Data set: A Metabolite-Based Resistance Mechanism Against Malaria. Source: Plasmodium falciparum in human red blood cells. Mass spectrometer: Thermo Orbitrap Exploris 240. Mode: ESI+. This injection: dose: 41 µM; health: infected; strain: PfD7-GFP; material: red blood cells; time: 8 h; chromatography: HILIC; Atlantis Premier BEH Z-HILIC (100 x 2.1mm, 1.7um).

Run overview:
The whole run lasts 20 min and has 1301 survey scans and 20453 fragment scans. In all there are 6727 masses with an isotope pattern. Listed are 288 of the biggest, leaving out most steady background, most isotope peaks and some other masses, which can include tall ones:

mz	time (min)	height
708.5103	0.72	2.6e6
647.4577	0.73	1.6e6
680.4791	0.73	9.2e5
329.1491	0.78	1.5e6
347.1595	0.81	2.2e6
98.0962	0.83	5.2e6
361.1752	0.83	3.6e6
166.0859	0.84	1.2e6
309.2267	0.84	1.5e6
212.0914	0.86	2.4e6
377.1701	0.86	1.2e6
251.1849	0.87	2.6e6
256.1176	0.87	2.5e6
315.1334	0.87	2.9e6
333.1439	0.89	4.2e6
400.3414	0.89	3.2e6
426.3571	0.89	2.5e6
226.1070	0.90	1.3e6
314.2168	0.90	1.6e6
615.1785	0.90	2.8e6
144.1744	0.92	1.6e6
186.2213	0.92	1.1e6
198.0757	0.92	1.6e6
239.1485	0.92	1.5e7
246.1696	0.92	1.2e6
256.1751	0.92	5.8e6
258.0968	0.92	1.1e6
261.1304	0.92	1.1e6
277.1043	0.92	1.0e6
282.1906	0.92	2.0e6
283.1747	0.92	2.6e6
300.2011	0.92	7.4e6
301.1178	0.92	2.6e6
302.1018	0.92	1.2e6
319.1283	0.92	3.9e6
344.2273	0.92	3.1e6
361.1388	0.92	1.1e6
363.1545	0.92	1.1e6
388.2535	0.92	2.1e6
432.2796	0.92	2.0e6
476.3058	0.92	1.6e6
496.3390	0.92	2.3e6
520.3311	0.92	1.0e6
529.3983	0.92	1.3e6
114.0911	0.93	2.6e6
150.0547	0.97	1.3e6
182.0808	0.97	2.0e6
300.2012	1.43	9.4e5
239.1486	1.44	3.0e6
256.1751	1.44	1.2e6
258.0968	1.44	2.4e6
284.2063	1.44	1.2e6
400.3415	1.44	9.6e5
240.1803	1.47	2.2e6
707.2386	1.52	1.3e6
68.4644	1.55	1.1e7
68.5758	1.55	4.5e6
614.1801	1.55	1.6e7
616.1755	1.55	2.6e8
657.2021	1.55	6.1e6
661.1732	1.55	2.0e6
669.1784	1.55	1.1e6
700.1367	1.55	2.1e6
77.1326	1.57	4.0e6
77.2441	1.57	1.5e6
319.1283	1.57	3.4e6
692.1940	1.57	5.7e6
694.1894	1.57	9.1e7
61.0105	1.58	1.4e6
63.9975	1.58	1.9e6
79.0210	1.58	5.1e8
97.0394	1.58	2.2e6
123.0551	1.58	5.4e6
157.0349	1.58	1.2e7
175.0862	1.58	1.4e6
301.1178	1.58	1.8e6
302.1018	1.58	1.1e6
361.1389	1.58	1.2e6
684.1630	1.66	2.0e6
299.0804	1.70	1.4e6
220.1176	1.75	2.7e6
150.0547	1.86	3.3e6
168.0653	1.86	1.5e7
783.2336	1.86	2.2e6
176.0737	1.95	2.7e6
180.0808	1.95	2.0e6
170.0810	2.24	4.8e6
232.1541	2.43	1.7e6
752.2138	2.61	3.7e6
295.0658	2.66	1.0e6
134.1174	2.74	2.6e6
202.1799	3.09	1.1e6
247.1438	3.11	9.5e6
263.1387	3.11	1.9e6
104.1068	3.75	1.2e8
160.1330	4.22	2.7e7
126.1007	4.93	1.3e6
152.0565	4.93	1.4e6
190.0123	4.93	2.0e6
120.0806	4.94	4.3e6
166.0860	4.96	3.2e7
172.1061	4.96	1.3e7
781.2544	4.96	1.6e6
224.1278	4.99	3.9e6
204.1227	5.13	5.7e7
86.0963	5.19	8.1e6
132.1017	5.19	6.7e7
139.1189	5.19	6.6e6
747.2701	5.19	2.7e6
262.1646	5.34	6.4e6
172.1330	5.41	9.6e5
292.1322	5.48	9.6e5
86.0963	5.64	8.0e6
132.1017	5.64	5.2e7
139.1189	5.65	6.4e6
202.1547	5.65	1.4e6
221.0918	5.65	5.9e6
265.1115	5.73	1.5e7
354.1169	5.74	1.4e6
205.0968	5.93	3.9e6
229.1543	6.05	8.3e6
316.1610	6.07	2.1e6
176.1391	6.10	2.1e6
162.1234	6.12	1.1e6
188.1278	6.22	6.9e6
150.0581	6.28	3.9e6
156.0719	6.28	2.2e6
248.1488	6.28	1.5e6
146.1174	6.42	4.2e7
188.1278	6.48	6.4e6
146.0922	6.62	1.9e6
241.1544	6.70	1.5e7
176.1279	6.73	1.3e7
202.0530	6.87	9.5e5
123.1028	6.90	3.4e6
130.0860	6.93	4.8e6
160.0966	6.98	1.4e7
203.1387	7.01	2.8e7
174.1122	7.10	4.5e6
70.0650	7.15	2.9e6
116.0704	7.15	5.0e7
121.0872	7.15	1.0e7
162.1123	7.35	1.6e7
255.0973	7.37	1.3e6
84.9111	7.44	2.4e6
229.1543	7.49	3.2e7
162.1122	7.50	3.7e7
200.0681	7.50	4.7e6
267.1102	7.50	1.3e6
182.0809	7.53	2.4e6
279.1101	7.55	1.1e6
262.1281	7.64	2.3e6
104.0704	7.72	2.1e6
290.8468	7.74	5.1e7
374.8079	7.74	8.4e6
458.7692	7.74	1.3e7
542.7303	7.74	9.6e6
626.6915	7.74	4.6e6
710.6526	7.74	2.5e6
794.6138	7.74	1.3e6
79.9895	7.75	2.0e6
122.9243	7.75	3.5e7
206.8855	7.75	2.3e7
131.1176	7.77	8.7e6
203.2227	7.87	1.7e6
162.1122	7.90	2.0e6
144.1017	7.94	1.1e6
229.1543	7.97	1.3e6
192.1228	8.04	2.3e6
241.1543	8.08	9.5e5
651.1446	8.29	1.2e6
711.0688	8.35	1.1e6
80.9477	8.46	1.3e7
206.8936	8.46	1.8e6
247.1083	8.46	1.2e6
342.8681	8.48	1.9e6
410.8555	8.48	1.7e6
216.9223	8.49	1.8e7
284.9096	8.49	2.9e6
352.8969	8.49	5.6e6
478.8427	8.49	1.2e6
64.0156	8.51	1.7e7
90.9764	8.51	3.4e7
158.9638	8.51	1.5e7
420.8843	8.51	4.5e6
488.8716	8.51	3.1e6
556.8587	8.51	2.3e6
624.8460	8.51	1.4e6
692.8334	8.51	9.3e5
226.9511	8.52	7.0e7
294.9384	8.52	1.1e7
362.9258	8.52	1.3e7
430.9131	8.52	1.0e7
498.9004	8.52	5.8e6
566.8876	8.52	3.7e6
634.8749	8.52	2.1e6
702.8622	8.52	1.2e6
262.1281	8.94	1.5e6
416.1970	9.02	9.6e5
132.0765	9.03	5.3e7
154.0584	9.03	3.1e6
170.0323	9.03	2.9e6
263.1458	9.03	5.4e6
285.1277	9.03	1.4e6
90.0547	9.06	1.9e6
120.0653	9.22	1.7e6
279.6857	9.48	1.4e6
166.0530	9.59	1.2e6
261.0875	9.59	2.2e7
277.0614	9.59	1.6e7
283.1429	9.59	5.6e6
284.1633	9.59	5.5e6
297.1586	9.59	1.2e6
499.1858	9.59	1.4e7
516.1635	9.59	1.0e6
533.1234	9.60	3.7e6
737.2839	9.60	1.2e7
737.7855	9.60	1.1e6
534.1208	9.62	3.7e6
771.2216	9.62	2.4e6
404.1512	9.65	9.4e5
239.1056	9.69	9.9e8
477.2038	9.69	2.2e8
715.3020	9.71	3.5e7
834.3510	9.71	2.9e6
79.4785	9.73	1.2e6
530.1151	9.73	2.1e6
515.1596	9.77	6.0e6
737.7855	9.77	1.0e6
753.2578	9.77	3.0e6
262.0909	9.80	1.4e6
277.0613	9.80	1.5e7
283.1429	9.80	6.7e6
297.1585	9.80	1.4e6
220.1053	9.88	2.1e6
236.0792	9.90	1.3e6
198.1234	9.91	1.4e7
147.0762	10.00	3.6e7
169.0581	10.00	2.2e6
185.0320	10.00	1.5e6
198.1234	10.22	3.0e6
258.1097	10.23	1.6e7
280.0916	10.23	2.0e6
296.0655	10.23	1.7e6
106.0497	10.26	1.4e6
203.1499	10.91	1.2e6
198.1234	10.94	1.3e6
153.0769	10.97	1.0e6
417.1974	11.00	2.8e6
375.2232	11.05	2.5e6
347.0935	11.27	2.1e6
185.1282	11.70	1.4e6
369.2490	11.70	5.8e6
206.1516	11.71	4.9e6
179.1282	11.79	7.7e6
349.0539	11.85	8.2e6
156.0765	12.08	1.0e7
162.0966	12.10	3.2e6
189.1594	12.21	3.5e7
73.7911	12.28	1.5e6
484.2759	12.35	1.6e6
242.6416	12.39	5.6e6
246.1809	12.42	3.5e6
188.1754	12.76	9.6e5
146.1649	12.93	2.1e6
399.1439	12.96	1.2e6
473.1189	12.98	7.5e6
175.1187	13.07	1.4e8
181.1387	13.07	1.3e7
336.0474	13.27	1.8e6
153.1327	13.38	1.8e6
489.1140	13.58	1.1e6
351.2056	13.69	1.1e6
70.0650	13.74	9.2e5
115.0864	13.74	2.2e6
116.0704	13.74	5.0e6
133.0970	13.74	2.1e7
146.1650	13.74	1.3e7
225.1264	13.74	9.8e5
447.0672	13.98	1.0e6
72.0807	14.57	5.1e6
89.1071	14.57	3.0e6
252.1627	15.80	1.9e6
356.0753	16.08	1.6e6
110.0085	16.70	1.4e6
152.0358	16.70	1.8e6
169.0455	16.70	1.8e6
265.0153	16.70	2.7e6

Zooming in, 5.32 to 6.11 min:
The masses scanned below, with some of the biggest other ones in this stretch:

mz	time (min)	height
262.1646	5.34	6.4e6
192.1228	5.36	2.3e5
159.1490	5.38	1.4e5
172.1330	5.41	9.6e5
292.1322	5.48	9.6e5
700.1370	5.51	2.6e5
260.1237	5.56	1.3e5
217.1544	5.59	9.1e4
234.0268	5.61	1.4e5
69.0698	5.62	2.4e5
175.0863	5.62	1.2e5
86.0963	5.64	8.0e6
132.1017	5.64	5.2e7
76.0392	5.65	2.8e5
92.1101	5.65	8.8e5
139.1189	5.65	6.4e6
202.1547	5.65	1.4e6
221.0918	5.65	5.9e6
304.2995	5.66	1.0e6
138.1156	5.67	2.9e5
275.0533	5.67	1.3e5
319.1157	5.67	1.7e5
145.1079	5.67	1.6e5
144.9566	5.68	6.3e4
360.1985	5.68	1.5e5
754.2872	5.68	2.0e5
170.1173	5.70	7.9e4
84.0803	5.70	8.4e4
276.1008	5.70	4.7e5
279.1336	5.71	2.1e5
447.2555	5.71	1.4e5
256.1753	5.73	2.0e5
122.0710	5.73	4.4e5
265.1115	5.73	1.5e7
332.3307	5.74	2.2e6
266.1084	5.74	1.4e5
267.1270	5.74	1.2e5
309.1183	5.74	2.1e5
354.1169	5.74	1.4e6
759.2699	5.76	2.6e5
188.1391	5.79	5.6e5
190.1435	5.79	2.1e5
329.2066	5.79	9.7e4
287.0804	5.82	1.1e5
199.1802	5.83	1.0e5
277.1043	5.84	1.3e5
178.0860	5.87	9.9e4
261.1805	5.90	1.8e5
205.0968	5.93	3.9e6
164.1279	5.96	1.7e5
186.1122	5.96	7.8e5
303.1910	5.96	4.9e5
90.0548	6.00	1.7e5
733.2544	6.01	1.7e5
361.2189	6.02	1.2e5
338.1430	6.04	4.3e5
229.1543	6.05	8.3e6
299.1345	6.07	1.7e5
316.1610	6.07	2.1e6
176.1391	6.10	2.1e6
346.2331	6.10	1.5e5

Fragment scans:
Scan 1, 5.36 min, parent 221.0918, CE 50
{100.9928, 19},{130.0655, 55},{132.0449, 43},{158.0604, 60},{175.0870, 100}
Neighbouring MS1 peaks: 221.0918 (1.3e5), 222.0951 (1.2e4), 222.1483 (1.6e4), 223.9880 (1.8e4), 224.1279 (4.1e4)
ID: Tentatively Oxindolylalanine, NC(CC1C(=O)Nc2ccccc21)C(=O)O (C11H12N2O3, [M+H]+).
Ranked candidates for C11H12N2O3 [M+H]+:
- Oxindolylalanine, NC(CC1C(=O)Nc2ccccc21)C(=O)O (63%)
- O=C(O)C1CC2c3ccccc3NOC2N1 (4%)
- 2-(3-amino-2-oxo-3,4-dihydro-1H-quinolin-4-yl)acetic acid, NC1C(=O)Nc2ccccc2C1CC(=O)O (4%)
- O=C(O)C1CC2(O)c3ccccc3NC2N1 (3%)
- other (26%)
Assigned peaks:
- 130.0655: C9H8N+ loss of C2H5NO3
- 132.0449: C8H6NO+ loss of C3H7NO2
- 158.0604: C10H8NO+ loss of CH5NO2
- 175.0870: C10H11N2O+ loss of CH2O2

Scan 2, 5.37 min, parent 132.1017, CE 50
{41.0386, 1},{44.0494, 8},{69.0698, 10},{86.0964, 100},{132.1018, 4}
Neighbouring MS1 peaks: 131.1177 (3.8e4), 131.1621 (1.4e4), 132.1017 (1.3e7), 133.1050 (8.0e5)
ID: [M+H]+ of C6H13NO2; probably Leucine, CC(C)CC(N)C(=O)O or a near isomer.
Ranked candidates for C6H13NO2 [M+H]+:
- Leucine, CC(C)CC(N)C(=O)O (41%)
- other (59%)
Assigned peaks:
- 44.0494: C2H6N+ loss of C4H8O2
- 69.0698: C5H9+ loss of CH5NO2
- 86.0964: C5H12N+ loss of CH2O2
- 132.1018: C6H14NO2+ (precursor)

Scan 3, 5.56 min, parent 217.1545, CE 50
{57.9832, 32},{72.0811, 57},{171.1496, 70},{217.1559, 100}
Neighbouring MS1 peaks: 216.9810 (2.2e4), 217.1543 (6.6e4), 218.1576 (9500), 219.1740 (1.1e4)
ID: The ion is C10H21N2O3+.
Ranked candidates for C10H20N2O3 [M+H]+:
- Valylvaline, CC(C)C(N)C(=O)NC(C(=O)O)C(C)C (42%)
- 2-(2-aminopentanoylamino)-3-methylbutanoic acid, CCCC(N)C(=O)NC(C(=O)O)C(C)C (9%)
- 2-[[(2S)-2-amino-3-methylbutanoyl]amino]pentanoic acid, CCCC(NC(=O)C(N)C(C)C)C(=O)O (4%)
- other (45%)
Assigned peaks:
- 72.0811: C4H10N+
- 171.1496: C9H19N2O+ loss of CH2O2
- 217.1559: C10H21N2O3+ (precursor)

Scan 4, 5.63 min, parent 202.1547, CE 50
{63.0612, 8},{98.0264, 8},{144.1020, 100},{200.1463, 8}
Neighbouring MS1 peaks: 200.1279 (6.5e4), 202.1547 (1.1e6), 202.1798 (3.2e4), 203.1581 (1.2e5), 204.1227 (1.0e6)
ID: The ion is C9H20N3O2+.
Assigned peaks:
- 144.1020: C7H14NO2+ loss of C2H6N2

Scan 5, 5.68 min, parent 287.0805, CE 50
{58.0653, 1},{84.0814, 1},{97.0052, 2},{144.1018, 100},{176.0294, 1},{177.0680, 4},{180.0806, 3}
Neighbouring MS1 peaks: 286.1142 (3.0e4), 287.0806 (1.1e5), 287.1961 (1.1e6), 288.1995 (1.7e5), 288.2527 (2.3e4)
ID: Ion formula probably C9H21O6P2+. This scan alone may not settle the call. Some main peaks are unassigned, so the spectrum may be mixed. The spectrum may be mixed.

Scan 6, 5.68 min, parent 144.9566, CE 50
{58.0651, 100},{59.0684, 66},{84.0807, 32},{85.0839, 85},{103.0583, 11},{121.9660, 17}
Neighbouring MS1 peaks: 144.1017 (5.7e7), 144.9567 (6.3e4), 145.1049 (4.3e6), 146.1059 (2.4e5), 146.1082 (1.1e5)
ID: Reads as inorganic or metal-containing ion. This scan alone may not settle the call. The spectrum may be mixed.

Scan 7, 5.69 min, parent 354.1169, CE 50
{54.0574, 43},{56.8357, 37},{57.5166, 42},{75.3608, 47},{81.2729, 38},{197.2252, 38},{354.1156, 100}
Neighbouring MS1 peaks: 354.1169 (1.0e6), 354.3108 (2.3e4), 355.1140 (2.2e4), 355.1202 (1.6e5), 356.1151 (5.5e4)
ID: The ion is C12H21KN5O5+. This ion alone may not settle the call. Some main peaks are unassigned, so the spectrum may be mixed.

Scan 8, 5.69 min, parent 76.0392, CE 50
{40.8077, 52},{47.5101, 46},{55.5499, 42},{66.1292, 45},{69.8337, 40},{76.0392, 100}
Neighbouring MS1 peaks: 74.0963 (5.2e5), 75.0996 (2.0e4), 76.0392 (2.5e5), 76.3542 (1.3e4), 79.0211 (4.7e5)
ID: Ion formula probably C2H6NO2+. This scan alone may not settle the call. Some main peaks are unassigned, so the spectrum may be mixed.

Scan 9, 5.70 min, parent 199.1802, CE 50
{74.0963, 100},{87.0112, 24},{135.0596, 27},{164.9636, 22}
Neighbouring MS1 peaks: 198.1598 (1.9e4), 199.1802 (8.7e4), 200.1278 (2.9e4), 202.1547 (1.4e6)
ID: Likely formula C11H22N2O ([M+H]+, ion C11H23N2O+).
Ranked candidates for C11H22N2O [M+H]+:
- 1-butyl-3-cyclohexylurea, CCCCNC(=O)NC1CCCCC1 (15%)
- other (85%)
Assigned peaks:
- 74.0963: C4H12N+

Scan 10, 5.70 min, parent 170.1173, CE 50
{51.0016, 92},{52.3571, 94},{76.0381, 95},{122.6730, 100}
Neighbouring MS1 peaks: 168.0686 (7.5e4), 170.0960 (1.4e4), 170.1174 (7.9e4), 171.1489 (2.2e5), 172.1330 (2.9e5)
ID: The ion is C9H16NO2+. This scan alone may not settle the call. Some main peaks are unassigned, so the spectrum may be mixed.

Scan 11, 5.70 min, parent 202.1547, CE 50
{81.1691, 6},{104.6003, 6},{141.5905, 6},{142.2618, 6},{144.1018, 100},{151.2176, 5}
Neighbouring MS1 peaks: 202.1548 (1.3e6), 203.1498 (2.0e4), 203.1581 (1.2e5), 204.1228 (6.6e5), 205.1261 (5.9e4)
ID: The ion is C9H20N3O2+. This scan alone may not settle the call.
Assigned peaks:
- 144.1018: C7H14NO2+ loss of C2H6N2

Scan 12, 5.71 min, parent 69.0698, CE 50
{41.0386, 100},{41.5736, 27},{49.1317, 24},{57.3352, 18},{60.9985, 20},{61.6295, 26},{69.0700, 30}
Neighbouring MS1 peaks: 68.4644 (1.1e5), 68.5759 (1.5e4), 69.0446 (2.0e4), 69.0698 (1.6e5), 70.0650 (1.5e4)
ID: This mass peaks at the same time as that of scan 2, whose fragments include this mass, so it may be a piece broken off in the ion source. From this scan alone: Ion formula probably C5H9+. Possibly formed in the source.

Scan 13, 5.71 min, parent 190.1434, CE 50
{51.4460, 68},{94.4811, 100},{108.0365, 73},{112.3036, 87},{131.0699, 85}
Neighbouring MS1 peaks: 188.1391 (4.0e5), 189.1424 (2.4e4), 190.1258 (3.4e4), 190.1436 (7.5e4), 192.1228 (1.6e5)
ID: The ion is C9H20NO3+. This scan alone may not settle the call. Some main peaks are unassigned, so the spectrum may be mixed.

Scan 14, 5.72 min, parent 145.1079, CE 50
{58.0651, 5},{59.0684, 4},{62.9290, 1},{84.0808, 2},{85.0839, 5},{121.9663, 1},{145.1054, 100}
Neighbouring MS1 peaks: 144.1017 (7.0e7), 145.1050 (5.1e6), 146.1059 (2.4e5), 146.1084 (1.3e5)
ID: No formula scored well. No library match.

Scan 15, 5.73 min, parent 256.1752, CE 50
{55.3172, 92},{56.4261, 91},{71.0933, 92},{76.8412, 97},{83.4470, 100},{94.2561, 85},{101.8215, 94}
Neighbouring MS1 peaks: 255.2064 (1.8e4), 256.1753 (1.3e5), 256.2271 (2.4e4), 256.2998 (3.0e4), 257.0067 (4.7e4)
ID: Ion formula probably C10H26NO6+. This ion alone may not settle the call. Some main peaks are unassigned, so the spectrum may be mixed.

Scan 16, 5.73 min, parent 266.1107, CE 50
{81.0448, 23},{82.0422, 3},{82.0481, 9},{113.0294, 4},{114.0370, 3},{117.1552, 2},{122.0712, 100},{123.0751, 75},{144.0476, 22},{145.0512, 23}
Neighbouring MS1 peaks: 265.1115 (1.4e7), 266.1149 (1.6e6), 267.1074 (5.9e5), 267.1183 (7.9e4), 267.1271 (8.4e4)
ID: No formula scored well. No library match. The spectrum may be mixed.

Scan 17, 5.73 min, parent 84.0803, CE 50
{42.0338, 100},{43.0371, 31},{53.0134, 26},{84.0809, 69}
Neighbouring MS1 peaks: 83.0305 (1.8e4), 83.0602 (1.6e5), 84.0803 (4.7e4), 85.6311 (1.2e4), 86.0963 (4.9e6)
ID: The ion is C5H10N+.
Ranked candidates for C5H9N [M+H]+:
- Pentanenitrile, CCCCC#N (8%)
- Isovaleronitrile, CC(C)CC#N (4%)
- other (88%)
Assigned peaks:
- 42.0338: C2H4N+ loss of C3H6
- 84.0809: C5H10N+ (precursor)

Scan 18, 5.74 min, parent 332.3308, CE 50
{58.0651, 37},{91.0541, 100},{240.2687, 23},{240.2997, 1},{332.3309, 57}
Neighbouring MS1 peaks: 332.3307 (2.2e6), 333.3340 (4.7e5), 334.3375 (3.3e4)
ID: Benzyl-dimethyl-tetradecylammonium, CCCCCCCCCCCCCC[N+](C)(C)Cc1ccccc1 or a close isomer (C23H42N, [M]+).
Assigned peaks:
- 58.0651: C3H8N+
- 91.0541: C7H7+
- 240.2687: C16H34N+ loss of C7H8
- 332.3309: C23H42N+ (precursor)

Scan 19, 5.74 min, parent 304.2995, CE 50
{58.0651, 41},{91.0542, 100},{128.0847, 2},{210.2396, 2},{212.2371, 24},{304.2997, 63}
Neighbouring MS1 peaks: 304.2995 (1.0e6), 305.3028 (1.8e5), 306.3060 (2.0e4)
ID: Benzododecinium, CCCCCCCCCCCC[N+](C)(C)Cc1ccccc1 or a close isomer (C21H38N, [M]+). Class: Benzene and substituted derivatives.
Assigned peaks:
- 58.0651: C3H8N+
- 91.0542: C7H7+
- 212.2371: C14H30N+ loss of C7H8
- 304.2997: C21H38N+ (precursor)

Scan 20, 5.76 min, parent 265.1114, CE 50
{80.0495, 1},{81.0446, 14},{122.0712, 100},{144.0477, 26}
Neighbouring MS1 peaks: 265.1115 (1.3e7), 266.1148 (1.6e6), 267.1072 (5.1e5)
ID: The ion is C12H17N4OS+. Class: Diazines.
Assigned peaks:
- 81.0446: C4H5N2+
- 122.0712: C6H8N3+
- 144.0477: C6H10NOS+

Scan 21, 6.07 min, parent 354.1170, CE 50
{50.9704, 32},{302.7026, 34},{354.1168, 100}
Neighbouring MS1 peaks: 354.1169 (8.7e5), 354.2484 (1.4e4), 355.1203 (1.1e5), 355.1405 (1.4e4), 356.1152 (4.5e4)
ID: The ion is C12H21KN5O5+. This ion alone may not settle the call.

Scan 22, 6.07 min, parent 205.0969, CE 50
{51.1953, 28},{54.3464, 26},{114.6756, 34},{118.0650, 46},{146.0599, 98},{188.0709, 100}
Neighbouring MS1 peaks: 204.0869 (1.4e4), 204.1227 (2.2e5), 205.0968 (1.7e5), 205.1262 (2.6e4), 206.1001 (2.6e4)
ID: [M+H]+ of C11H12N2O2, probably Tryptophan, NC(Cc1c[nH]c2ccccc12)C(=O)O.
Ranked candidates for C11H12N2O2 [M+H]+:
- Tryptophan, NC(Cc1c[nH]c2ccccc12)C(=O)O (72%)
- other (28%)
Assigned peaks:
- 118.0650: C8H8N+ (piece *c1c[nH]c2ccccc12)
- 146.0599: C9H8NO+ loss of C2H5NO
- 188.0709: C11H10NO2+ loss of NH3

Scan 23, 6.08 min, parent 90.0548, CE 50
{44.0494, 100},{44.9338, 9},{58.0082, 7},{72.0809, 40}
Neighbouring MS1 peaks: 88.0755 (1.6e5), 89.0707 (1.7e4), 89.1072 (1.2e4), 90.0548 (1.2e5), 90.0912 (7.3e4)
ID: Likely formula C3H7NO2 ([M+H]+, ion C3H8NO2+). This scan alone may not settle the call.
Assigned peaks:
- 44.0494: C2H6N+ loss of CH2O2

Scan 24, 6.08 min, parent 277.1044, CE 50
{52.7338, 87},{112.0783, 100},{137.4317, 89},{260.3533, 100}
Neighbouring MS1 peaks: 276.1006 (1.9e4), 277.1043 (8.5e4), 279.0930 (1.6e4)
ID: Ion formula probably C10H22KO6+. This ion alone may not settle the call. Some main peaks are unassigned, so the spectrum may be mixed.

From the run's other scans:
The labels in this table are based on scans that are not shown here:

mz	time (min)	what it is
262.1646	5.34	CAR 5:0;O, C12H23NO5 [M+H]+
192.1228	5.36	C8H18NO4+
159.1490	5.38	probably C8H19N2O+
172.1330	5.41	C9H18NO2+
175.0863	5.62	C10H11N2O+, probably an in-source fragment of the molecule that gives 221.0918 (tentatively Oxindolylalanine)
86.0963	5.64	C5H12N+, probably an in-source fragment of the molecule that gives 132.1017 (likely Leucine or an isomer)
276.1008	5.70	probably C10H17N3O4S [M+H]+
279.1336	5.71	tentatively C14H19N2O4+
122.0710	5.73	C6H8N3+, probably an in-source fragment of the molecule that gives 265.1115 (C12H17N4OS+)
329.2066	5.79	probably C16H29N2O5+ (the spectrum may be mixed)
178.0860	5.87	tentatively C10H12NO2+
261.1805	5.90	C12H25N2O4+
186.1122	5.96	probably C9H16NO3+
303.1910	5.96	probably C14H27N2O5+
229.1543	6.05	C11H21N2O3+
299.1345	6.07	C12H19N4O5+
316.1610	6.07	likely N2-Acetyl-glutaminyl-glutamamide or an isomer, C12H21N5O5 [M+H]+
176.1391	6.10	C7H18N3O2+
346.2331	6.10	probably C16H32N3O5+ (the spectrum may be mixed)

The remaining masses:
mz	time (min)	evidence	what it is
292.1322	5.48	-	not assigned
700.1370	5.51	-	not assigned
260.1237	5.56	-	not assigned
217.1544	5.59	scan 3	C10H21N2O3+
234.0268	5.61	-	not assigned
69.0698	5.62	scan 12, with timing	C5H9+, probably an in-source fragment of the molecule that gives 132.1017 (likely Leucine or an isomer)
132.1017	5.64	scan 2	likely Leucine or an isomer, C6H13NO2 [M+H]+
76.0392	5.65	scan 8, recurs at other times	tentatively C2H6NO2+ (the spectrum may be mixed) (perhaps background, or a peak's tail)
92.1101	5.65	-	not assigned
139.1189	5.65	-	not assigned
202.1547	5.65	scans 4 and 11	C9H20N3O2+
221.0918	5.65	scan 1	tentatively Oxindolylalanine, C11H12N2O3 [M+H]+
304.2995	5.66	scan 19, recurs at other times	Benzododecinium or an isomer, C21H38N [M]+, usually a lab contaminant (perhaps background, or a peak's tail)
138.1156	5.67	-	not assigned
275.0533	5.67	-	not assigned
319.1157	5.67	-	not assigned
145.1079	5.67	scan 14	not assigned
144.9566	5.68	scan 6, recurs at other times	probably an inorganic or metal-containing ion (perhaps background, or a peak's tail)
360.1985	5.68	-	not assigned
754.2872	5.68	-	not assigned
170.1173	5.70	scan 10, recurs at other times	probably C9H16NO2+ (the spectrum may be mixed) (perhaps background, or a peak's tail)
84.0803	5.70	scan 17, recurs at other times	C5H10N+ (perhaps background, or a peak's tail)
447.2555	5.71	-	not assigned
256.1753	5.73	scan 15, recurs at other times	tentatively C10H26NO6+ (the spectrum may be mixed) (perhaps background, or a peak's tail)
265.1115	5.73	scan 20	C12H17N4OS+
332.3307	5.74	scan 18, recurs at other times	Benzyl-dimethyl-tetradecylammonium or an isomer, C23H42N [M]+, usually a lab contaminant (perhaps background, or a peak's tail)
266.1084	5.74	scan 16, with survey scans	probably an isotope peak of 265.1115
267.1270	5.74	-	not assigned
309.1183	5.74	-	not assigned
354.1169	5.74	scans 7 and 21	probably C12H21KN5O5+ (the spectrum may be mixed)
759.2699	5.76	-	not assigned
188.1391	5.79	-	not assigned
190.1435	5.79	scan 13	probably C9H20NO3+ (the spectrum may be mixed)
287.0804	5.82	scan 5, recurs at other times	tentatively C9H21O6P2+ (the spectrum may be mixed) (perhaps background, or a peak's tail)
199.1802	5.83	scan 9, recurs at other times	probably C11H22N2O [M+H]+ (perhaps background, or a peak's tail)
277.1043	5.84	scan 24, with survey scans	probably an isotope peak of 276.1008, and not the ion that its scan alone suggests
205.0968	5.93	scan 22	likely Tryptophan, C11H12N2O2 [M+H]+
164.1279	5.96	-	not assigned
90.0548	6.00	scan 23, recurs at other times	probably C3H7NO2 [M+H]+ (perhaps background, or a peak's tail)
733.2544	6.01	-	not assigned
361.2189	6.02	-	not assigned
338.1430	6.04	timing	probably [M+Na]+ of the molecule that gives 316.1610 (likely N2-Acetyl-glutaminyl-glutamamide or an isomer)

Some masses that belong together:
- At 5.64 min, 3 masses probably come from one molecule, likely Leucine or an isomer (C6H13NO2): 132.1017 [M+H]+, 69.0698 fragment and 86.0963 fragment.
- At 5.65 min, 2 masses probably come from one molecule, tentatively Oxindolylalanine (C11H12N2O3): 221.0918 [M+H]+ and 175.0863 fragment.
- At 6.07 min, 2 masses probably come from one molecule, likely N2-Acetyl-glutaminyl-glutamamide or an isomer (C12H21N5O5): 316.1610 [M+H]+ and 338.1430 [M+Na]+.